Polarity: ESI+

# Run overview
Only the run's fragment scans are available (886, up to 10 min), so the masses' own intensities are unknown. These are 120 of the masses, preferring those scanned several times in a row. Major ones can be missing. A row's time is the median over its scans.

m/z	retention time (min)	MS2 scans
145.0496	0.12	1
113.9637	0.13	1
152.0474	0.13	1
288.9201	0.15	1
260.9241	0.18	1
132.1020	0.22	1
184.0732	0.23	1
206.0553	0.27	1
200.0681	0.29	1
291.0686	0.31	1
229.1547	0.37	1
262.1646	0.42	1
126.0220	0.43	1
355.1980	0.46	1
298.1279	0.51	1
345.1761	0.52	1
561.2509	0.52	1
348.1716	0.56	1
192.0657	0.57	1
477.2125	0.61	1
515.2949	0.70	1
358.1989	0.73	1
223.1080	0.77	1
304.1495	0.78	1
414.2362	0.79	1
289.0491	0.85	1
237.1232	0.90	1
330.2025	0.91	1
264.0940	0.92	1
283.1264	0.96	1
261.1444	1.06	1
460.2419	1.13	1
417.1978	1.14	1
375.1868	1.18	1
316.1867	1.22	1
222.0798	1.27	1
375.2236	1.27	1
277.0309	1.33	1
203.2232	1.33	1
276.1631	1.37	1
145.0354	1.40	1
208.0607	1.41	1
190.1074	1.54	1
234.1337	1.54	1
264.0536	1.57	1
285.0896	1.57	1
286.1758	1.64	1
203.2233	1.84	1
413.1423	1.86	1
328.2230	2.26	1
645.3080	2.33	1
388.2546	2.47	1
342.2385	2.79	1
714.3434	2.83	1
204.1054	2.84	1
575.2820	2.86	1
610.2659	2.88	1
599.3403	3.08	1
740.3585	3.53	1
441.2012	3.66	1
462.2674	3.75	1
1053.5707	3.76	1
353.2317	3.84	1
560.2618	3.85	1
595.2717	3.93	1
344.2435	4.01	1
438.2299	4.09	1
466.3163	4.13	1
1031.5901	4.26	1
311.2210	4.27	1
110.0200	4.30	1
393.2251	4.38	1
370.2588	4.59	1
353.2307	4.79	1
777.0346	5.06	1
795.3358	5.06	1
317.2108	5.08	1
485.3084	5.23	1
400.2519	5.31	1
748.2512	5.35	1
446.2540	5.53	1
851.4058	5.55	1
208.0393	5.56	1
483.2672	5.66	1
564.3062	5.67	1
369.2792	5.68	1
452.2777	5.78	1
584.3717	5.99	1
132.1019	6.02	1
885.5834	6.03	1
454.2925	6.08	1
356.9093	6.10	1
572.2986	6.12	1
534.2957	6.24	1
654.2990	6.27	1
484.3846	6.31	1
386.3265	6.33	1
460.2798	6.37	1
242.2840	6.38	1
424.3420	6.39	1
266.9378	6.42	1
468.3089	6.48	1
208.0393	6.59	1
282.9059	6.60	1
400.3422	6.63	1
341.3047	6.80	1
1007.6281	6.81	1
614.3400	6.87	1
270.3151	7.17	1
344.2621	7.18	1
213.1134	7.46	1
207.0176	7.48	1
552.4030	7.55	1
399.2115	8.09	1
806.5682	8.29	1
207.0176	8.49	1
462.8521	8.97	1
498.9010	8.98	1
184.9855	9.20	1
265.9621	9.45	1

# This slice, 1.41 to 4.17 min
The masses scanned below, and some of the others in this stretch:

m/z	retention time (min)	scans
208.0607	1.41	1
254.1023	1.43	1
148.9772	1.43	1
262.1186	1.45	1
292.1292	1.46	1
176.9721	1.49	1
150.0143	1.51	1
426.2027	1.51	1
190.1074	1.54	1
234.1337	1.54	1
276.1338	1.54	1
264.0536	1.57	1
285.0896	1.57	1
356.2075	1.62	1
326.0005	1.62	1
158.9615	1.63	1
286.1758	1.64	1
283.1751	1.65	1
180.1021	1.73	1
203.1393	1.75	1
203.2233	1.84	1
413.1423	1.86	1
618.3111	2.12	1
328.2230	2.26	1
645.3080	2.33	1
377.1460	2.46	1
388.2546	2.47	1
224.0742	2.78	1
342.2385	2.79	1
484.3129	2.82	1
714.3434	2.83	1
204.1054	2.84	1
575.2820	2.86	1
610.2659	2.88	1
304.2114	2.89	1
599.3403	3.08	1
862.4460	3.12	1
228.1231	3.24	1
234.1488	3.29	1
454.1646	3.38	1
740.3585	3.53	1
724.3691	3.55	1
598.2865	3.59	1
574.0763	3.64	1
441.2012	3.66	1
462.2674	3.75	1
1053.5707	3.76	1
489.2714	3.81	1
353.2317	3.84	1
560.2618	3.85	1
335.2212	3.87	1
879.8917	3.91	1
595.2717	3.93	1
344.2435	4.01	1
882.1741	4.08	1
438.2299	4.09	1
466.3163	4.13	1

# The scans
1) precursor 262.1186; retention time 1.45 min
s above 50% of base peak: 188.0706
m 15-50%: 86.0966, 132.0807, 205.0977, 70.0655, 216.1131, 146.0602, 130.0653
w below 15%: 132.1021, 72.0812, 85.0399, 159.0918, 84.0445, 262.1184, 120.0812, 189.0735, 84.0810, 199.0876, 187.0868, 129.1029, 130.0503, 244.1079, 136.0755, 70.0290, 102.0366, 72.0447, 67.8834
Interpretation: [M+H]+ of C13H15N3O3; probably Glycyl-tryptophan, NCC(=O)NC(Cc1c[nH]c2ccccc12)C(=O)O or a near isomer. Estimated probability 0.74. Class: Carboxylic acids and derivatives.
Peaks:
70.0655 C4H8N+
72.0812 C4H10N+
84.0445 C4H6NO+
84.0810 C5H10N+
85.0399 C3H5N2O+
86.0966 C5H12N+
120.0812 C8H10N+
130.0653 C9H8N+
132.0807 C9H10N+
146.0602 C9H8NO+
159.0918 C10H11N2+
187.0868 C11H11N2O+ (loss of C2H5NO2)
188.0706 C11H10NO2+ (loss of C2H6N2O)
199.0876 C12H11N2O+ (loss of CH5NO2)
205.0977 C11H13N2O2+ (loss of C2H3NO)
216.1131 C12H14N3O+ (loss of CH2O2)
262.1184 precursor

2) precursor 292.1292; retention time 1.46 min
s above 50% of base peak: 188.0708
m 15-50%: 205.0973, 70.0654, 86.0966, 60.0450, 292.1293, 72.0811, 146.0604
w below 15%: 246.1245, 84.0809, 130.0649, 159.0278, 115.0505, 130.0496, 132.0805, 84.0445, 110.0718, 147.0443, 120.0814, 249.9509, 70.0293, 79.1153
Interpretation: [M+H]+ of C14H17N3O4; probably NC(CO)C(=O)NC(Cc1c[nH]c2ccccc12)C(=O)O or a near isomer. Estimated probability 0.72.
Peaks:
60.0450 C2H6NO+
70.0654 C4H8N+
72.0811 C4H10N+
84.0445 C4H6NO+
84.0809 C5H10N+
86.0966 C5H12N+
110.0718 C5H8N3+
115.0505 C4H7N2O2+
120.0814 C8H10N+
130.0496 C5H8NO3+
130.0649 C9H8N+
132.0805 C9H10N+
146.0604 C9H8NO+
147.0443 C9H7O2+
188.0708 C11H10NO2+
205.0973 C11H13N2O2+ (loss of C3H5NO2)
246.1245 C13H16N3O2+ (loss of CH2O2)
292.1293 precursor

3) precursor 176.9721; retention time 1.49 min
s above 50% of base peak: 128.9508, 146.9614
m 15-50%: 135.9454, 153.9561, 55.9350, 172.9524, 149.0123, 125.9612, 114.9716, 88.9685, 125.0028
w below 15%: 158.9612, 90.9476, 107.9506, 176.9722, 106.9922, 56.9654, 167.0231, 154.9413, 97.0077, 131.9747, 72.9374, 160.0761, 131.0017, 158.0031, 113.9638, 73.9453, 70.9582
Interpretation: Reads as inorganic or metal-containing ion. Estimated probability 0.80.

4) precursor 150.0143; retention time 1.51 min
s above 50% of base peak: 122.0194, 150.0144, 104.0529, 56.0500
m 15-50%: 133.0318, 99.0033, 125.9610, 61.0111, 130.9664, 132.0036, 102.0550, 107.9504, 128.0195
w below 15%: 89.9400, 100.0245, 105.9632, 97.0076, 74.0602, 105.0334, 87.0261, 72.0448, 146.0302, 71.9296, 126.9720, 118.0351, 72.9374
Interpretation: Precursor loses H2O to 132.0036, CO to 122.0194.

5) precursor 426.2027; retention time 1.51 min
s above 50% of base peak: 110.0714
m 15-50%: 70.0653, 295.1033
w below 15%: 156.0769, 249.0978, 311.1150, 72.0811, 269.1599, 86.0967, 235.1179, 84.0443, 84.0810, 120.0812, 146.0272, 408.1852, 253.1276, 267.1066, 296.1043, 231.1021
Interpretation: Small ions: 156.0769 C6H10N3O2+, 110.0714 C5H8N3+, 72.0811 C4H10N+, 70.0653 C4H8N+. Possible markers: 110.0714 (histidine immonium), 70.0653 (proline immonium).

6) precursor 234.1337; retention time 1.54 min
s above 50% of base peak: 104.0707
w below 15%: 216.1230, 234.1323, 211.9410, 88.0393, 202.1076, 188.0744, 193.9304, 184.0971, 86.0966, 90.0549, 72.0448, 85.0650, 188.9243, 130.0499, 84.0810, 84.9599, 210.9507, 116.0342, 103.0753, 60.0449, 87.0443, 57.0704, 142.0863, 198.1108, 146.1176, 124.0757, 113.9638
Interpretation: Tentatively Methyl pantothenate, COC(=O)CCNC(=O)C(O)C(C)(C)CO (C10H19NO5, [M+H]+). Estimated probability 0.62.
Ranked candidates for C10H19NO5 [M+H]+:
Methyl pantothenate, COC(=O)CCNC(=O)C(O)C(C)(C)CO: 62%
none of these: 38%
Peaks:
72.0448 C3H6NO+
84.0810 C5H10N+
85.0650 C5H9O+
86.0966 C5H12N+
88.0393 C3H6NO2+
90.0549 C3H8NO2+
104.0707 C4H10NO2+
116.0342 C4H6NO3+
130.0499 C5H8NO3+
184.0971 C9H14NO3+
202.1076 C9H16NO4+ (loss of CH4O)
216.1230 C10H18NO4+ (loss of H2O)
234.1323 precursor

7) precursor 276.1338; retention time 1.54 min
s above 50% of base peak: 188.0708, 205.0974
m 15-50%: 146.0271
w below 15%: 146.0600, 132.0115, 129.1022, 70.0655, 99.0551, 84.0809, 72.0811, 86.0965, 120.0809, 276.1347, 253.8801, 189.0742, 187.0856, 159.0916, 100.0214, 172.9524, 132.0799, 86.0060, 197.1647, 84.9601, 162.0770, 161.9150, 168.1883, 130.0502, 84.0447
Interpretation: [M+H]+ of C14H17N3O3; probably Alanyl-tryptophan, CC(N)C(=O)NC(Cc1c[nH]c2ccccc12)C(=O)O or a near isomer. Estimated probability 0.76.
Peaks:
70.0655 C4H8N+
72.0811 C4H10N+
84.0809 C5H10N+
86.0965 C5H12N+
99.0551 C4H7N2O+
120.0809 C8H10N+
129.1022 C6H13N2O+
146.0600 C9H8NO+
188.0708 C11H10NO2+ (loss of C3H8N2O)
205.0974 C11H13N2O2+ (loss of C3H5NO)
276.1347 precursor

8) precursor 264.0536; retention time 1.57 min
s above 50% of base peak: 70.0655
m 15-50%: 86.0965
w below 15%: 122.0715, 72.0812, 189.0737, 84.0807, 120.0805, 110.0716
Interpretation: Tentative composition C9H14NO6S+. Another ion of the same compound would help confirm this. Estimated probability 0.84.

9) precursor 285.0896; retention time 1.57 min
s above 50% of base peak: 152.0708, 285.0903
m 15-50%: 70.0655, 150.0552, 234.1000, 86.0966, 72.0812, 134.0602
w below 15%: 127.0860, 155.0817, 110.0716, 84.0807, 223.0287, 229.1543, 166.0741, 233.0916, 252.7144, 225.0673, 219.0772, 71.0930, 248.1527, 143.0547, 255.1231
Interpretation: Tentative formulas, best first: C12H17N2O4S+, score 0.26. Small ions: 155.0817 C7H11N2O2+, 152.0708 C8H10NO2+, 86.0966 C5H12N+, 84.0807 C5H10N+, 72.0812 C4H10N+, 70.0655 C4H8N+. Possible markers: 86.0966 (leucine or isoleucine immonium), 70.0655 (proline immonium).

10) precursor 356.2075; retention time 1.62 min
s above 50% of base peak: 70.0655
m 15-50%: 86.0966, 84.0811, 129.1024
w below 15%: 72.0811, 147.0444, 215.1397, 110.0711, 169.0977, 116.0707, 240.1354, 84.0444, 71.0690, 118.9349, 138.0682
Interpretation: Tentative formulas, best first: C18H30NO6+, score 0.33. Small ions: 169.0977 C8H13N2O2+, 129.1024 C6H13N2O+, 110.0711 C5H8N3+, 86.0966 C5H12N+, 84.0811 C5H10N+, 72.0811 C4H10N+, 70.0655 C4H8N+. Possible markers: 86.0966 (leucine or isoleucine immonium), 84.0811 (lysine or pipecolate immonium), 70.0655 (proline immonium).

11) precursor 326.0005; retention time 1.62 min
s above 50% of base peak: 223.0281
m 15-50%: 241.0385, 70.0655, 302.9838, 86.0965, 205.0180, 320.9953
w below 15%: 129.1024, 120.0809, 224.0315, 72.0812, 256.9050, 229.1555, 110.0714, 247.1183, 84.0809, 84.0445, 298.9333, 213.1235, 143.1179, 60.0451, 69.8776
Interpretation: Small ions: 120.0809 C8H10N+, 86.0965 C5H12N+, 70.0655 C4H8N+. Possible markers: 86.0965 (leucine or isoleucine immonium), 70.0655 (proline immonium).

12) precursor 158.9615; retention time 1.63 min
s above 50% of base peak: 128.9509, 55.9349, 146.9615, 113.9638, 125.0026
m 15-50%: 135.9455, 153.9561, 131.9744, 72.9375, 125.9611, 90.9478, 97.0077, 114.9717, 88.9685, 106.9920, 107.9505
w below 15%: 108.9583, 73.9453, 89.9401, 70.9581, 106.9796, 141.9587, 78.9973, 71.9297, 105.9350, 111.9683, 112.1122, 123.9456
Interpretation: Reads as salt cluster ion. Estimated probability 0.80.

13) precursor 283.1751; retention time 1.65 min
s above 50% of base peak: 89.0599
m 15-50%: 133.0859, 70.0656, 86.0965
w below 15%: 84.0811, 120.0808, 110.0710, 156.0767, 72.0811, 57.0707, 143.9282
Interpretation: Small ions: 156.0767 C6H10N3O2+, 133.0859 C6H13O3+, 120.0808 C8H10N+, 110.0710 C5H8N3+, 89.0599 C4H9O2+, 86.0965 C5H12N+, 84.0811 C5H10N+, 72.0811 C4H10N+, 70.0656 C4H8N+. Possible markers: 133.0859 (polyethylene glycol unit), 89.0599 (polyethylene glycol unit), 86.0965 (leucine or isoleucine immonium).

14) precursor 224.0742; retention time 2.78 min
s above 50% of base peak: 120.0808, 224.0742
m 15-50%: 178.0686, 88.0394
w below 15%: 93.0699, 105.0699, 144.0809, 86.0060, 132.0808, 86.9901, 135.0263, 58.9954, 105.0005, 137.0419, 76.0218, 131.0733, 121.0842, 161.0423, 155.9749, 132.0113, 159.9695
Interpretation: Ion C11H14NO2S+, likely [M+H]+ of C11H13NO2S; structure open. Estimated probability 0.99.
Ranked candidates for C11H13NO2S [M+H]+:
2-(4-methylphenyl)-1,3-thiazolidine-4-carboxylic acid, Cc1ccc(C2NC(C(=O)O)CS2)cc1: 40%
2-(2-methylphenyl)-1,3-thiazolidine-4-carboxylic acid, Cc1ccccc1C1NC(C(=O)O)CS1: 5%
2-(3-methylphenyl)-1,3-thiazolidine-4-carboxylic acid, Cc1cccc(C2NC(C(=O)O)CS2)c1: 5%
none of these: 50%
Peaks:
58.9954 C2H3S+
86.0060 C3H4NS+
86.9901 C3H3OS+
88.0394 C3H6NO2+
93.0699 C7H9+
105.0005 C3H5O2S+
105.0699 C8H9+
120.0808 C8H10N+
132.0808 C9H10N+ (loss of C2H4O2S)
135.0263 C8H7S+ (loss of C3H7NO2)
144.0809 C10H10N+ (loss of CH4O2S)
178.0686 C10H12NS+ (loss of CH2O2)
224.0742 precursor

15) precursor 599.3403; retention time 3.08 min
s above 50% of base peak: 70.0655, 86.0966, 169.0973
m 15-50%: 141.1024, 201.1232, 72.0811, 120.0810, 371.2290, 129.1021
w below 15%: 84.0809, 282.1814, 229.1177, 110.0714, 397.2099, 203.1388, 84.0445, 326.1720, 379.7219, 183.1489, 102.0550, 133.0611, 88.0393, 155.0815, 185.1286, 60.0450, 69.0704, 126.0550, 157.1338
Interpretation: Ion C27H47N6O9+, likely [M+H]+ of C27H46N6O9; structure open. This scan alone may not settle the call. Estimated probability 0.92.
Peaks:
60.0450 C2H6NO+
70.0655 C4H8N+
72.0811 C4H10N+
84.0445 C4H6NO+
84.0809 C5H10N+
86.0966 C5H12N+
88.0393 C3H6NO2+
102.0550 C4H8NO2+
110.0714 C5H8N3+
120.0810 C8H10N+
129.1021 C6H13N2O+
133.0611 C4H9N2O3+
141.1024 C7H13N2O+
155.0815 C7H11N2O2+
169.0973 C8H13N2O2+
183.1489 C10H19N2O+
185.1286 C9H17N2O2+
201.1232 C9H17N2O3+
203.1388 C9H19N2O3+
229.1177 C10H17N2O4+
282.1814 C14H24N3O3+
326.1720 C15H24N3O5+

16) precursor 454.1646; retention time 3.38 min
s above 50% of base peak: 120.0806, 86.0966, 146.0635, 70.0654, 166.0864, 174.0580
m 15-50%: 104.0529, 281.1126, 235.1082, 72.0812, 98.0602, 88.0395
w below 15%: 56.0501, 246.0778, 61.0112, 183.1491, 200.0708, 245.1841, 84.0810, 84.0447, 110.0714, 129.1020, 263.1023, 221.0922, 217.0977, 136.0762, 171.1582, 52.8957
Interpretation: Ion C20H28N3O7S+, likely [M+H]+ of C20H27N3O7S; structure open. Estimated probability 0.99.
Ranked candidates for C20H27N3O7S [M+H]+:
CSCCC(NC(C)=O)C(=O)NC(CC(=O)O)C(=O)NC(Cc1ccccc1)C(=O)O (in silico): 23%
none of these: 77%
Peaks:
56.0501 C3H6N+
61.0112 C2H5S+
70.0654 C4H8N+
72.0812 C4H10N+
84.0447 C4H6NO+
84.0810 C5H10N+
86.0966 C5H12N+
88.0395 C3H6NO2+
98.0602 C5H8NO+
104.0529 C4H10NS+
110.0714 C5H8N3+
120.0806 C8H10N+
129.1020 C6H13N2O+
136.0762 C8H10NO+
146.0635 C6H12NOS+
166.0864 C9H12NO2+
174.0580 C7H12NO2S+
183.1491 C10H19N2O+
217.0977 C12H13N2O2+
221.0922 C11H13N2O3+
235.1082 C12H15N2O3+
263.1023 C13H15N2O4+
281.1126 C13H17N2O5+

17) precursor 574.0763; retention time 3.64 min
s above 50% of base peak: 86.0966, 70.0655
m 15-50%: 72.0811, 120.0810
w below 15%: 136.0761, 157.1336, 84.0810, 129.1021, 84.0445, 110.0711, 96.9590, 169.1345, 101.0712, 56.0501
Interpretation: Small ions: 157.1336 C8H17N2O+, 136.0761 C8H10NO+, 129.1021 C6H13N2O+, 120.0810 C8H10N+, 110.0711 C5H8N3+, 86.0966 C5H12N+, 84.0810 C5H10N+, 84.0445 C4H6NO+, 72.0811 C4H10N+, 70.0655 C4H8N+. Possible markers: 120.0810 (phenylalanine immonium), 86.0966 (leucine or isoleucine immonium), 70.0655 (proline immonium).

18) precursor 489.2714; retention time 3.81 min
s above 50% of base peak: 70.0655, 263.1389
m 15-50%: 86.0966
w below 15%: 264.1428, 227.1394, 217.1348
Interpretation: The ion is C25H37N4O6+. Estimated probability 0.98.
Peaks:
70.0655 C4H8N+
86.0966 C5H12N+
263.1389 C14H19N2O3+

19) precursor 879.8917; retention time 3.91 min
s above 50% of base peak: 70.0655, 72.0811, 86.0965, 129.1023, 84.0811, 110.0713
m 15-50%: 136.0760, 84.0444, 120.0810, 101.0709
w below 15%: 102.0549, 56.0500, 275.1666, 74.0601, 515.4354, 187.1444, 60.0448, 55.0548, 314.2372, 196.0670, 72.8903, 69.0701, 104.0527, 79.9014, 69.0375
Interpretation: Small ions: 136.0760 C8H10NO+, 129.1023 C6H13N2O+, 120.0810 C8H10N+, 110.0713 C5H8N3+, 102.0549 C4H8NO2+, 101.0709 C4H9N2O+, 86.0965 C5H12N+, 84.0811 C5H10N+, 84.0444 C4H6NO+, 74.0601 C3H8NO+, 72.0811 C4H10N+, 70.0655 C4H8N+, 69.0701 C5H9+, 60.0448 C2H6NO+, 56.0500 C3H6N+, 55.0548 C4H7+. Possible markers: 136.0760 (tyrosine immonium), 120.0810 (phenylalanine immonium), 110.0713 (histidine immonium).

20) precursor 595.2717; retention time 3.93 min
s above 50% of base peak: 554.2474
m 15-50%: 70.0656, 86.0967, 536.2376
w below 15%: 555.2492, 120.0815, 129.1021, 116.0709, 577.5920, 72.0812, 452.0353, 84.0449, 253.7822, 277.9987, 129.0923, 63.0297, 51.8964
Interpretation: The ion is C26H47N2O9S2+. Another ion of the same compound would help confirm this. Estimated probability 0.93.
Peaks:
70.0656 C4H8N+
72.0812 C4H10N+
84.0449 C4H6NO+
86.0967 C5H12N+
116.0709 C5H10NO2+
120.0815 C8H10N+
129.1021 C6H13N2O+
554.2474 C24H44NO9S2+ (loss of C2H3N)

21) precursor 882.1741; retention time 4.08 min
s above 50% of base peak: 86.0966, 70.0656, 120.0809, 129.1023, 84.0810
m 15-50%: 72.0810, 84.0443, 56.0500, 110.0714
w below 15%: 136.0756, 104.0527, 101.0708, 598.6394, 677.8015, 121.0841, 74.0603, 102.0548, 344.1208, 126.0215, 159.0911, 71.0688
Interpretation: Small ions: 136.0756 C8H10NO+, 129.1023 C6H13N2O+, 120.0809 C8H10N+, 110.0714 C5H8N3+, 102.0548 C4H8NO2+, 101.0708 C4H9N2O+, 86.0966 C5H12N+, 84.0810 C5H10N+, 84.0443 C4H6NO+, 74.0603 C3H8NO+, 72.0810 C4H10N+, 70.0656 C4H8N+, 56.0500 C3H6N+. Possible markers: 120.0809 (phenylalanine immonium), 110.0714 (histidine immonium), 86.0966 (leucine or isoleucine immonium).

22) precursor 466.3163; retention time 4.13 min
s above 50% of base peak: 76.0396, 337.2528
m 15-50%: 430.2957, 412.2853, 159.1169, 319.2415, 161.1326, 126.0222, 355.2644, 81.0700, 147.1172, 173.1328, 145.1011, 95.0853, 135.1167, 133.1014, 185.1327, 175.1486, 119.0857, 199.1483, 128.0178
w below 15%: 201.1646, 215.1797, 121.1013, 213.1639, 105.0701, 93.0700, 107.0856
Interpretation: Tentative: glycohyocholic acid (C26H43NO6, [M+H]+), CC(CCC(=O)NCC(=O)O)C1CCC2C3C(O)C(O)C4CC(O)CCC4(C)C3CCC12C, or a close isomer. Ambiguous: glycocholic acid (CC(CCC(=O)NCC(=O)O)C1CCC2C3C(O)CC4CC(O)CCC4(C)C3CC(O)C12C) fits too.
Peaks:
76.0396 C2H6NO2+
81.0700 C6H9+
93.0700 C7H9+
95.0853 C7H11+
105.0701 C8H9+
107.0856 C8H11+
119.0857 C9H11+
121.1013 C9H13+
133.1014 C10H13+
135.1167 C10H15+
145.1011 C11H13+
147.1172 C11H15+
159.1169 C12H15+
161.1326 C12H17+
173.1328 C13H17+
175.1486 C13H19+
185.1327 C14H17+
199.1483 C15H19+
213.1639 C16H21+
215.1797 C16H23+
337.2528 C24H33O+
412.2853 C26H38NO3+ (loss of 3 H2O)
430.2957 C26H40NO4+ (loss of 2 H2O)

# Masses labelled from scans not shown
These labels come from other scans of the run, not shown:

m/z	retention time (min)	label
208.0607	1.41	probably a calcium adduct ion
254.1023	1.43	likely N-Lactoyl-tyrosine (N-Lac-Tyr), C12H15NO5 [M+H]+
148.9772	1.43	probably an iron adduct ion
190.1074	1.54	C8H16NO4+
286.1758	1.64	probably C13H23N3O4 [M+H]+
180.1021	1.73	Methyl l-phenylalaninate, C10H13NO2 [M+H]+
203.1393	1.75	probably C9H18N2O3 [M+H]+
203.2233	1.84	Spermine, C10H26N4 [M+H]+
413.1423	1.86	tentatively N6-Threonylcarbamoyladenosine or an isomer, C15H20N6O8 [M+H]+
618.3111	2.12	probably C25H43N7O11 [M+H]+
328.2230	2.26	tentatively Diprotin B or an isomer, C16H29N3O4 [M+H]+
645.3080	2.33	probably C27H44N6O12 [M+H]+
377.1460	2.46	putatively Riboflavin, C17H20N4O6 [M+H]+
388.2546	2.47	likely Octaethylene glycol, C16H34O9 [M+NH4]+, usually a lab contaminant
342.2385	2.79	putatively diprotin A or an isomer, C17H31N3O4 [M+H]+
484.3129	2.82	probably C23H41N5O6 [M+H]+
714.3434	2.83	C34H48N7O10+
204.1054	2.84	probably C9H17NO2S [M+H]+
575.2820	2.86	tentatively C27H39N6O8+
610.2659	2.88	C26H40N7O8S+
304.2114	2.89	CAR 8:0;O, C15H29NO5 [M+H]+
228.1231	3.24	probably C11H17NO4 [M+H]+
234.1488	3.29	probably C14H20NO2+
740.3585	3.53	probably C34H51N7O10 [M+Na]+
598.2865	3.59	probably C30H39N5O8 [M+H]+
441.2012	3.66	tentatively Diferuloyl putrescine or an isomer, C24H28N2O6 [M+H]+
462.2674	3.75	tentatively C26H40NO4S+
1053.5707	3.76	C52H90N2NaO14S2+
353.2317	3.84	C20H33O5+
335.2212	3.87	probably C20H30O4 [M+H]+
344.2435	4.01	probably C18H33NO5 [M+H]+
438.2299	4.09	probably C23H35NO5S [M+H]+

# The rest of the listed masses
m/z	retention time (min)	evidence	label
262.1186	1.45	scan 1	likely Glycyl-tryptophan or an isomer, C13H15N3O3 [M+H]+
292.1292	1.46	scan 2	likely NC(CO)C(=O)NC(Cc1c[nH]c2ccccc12)C(=O)O or an isomer, C14H17N3O4 [M+H]+
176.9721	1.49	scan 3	probably an inorganic or metal-containing ion
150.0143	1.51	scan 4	unassigned
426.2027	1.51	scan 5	unassigned
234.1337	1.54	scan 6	tentatively Methyl pantothenate, C10H19NO5 [M+H]+
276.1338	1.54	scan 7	likely Alanyl-tryptophan or an isomer, C14H17N3O3 [M+H]+
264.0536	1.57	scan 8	tentatively C9H14NO6S+
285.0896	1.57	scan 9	unassigned
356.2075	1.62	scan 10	unassigned
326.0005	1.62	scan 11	unassigned
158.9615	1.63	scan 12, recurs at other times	probably a salt cluster ion (perhaps background, or a peak's tail)
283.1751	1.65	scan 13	unassigned
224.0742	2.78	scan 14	probably C11H13NO2S [M+H]+
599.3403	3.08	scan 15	probably C27H46N6O9 [M+H]+
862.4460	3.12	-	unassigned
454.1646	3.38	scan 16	probably C20H27N3O7S [M+H]+
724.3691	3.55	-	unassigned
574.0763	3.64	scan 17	unassigned
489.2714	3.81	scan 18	C25H37N4O6+
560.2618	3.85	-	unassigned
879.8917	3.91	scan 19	unassigned
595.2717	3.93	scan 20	probably C26H47N2O9S2+
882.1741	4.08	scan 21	unassigned
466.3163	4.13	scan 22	tentatively glycohyocholic acid or an isomer, C26H43NO6 [M+H]+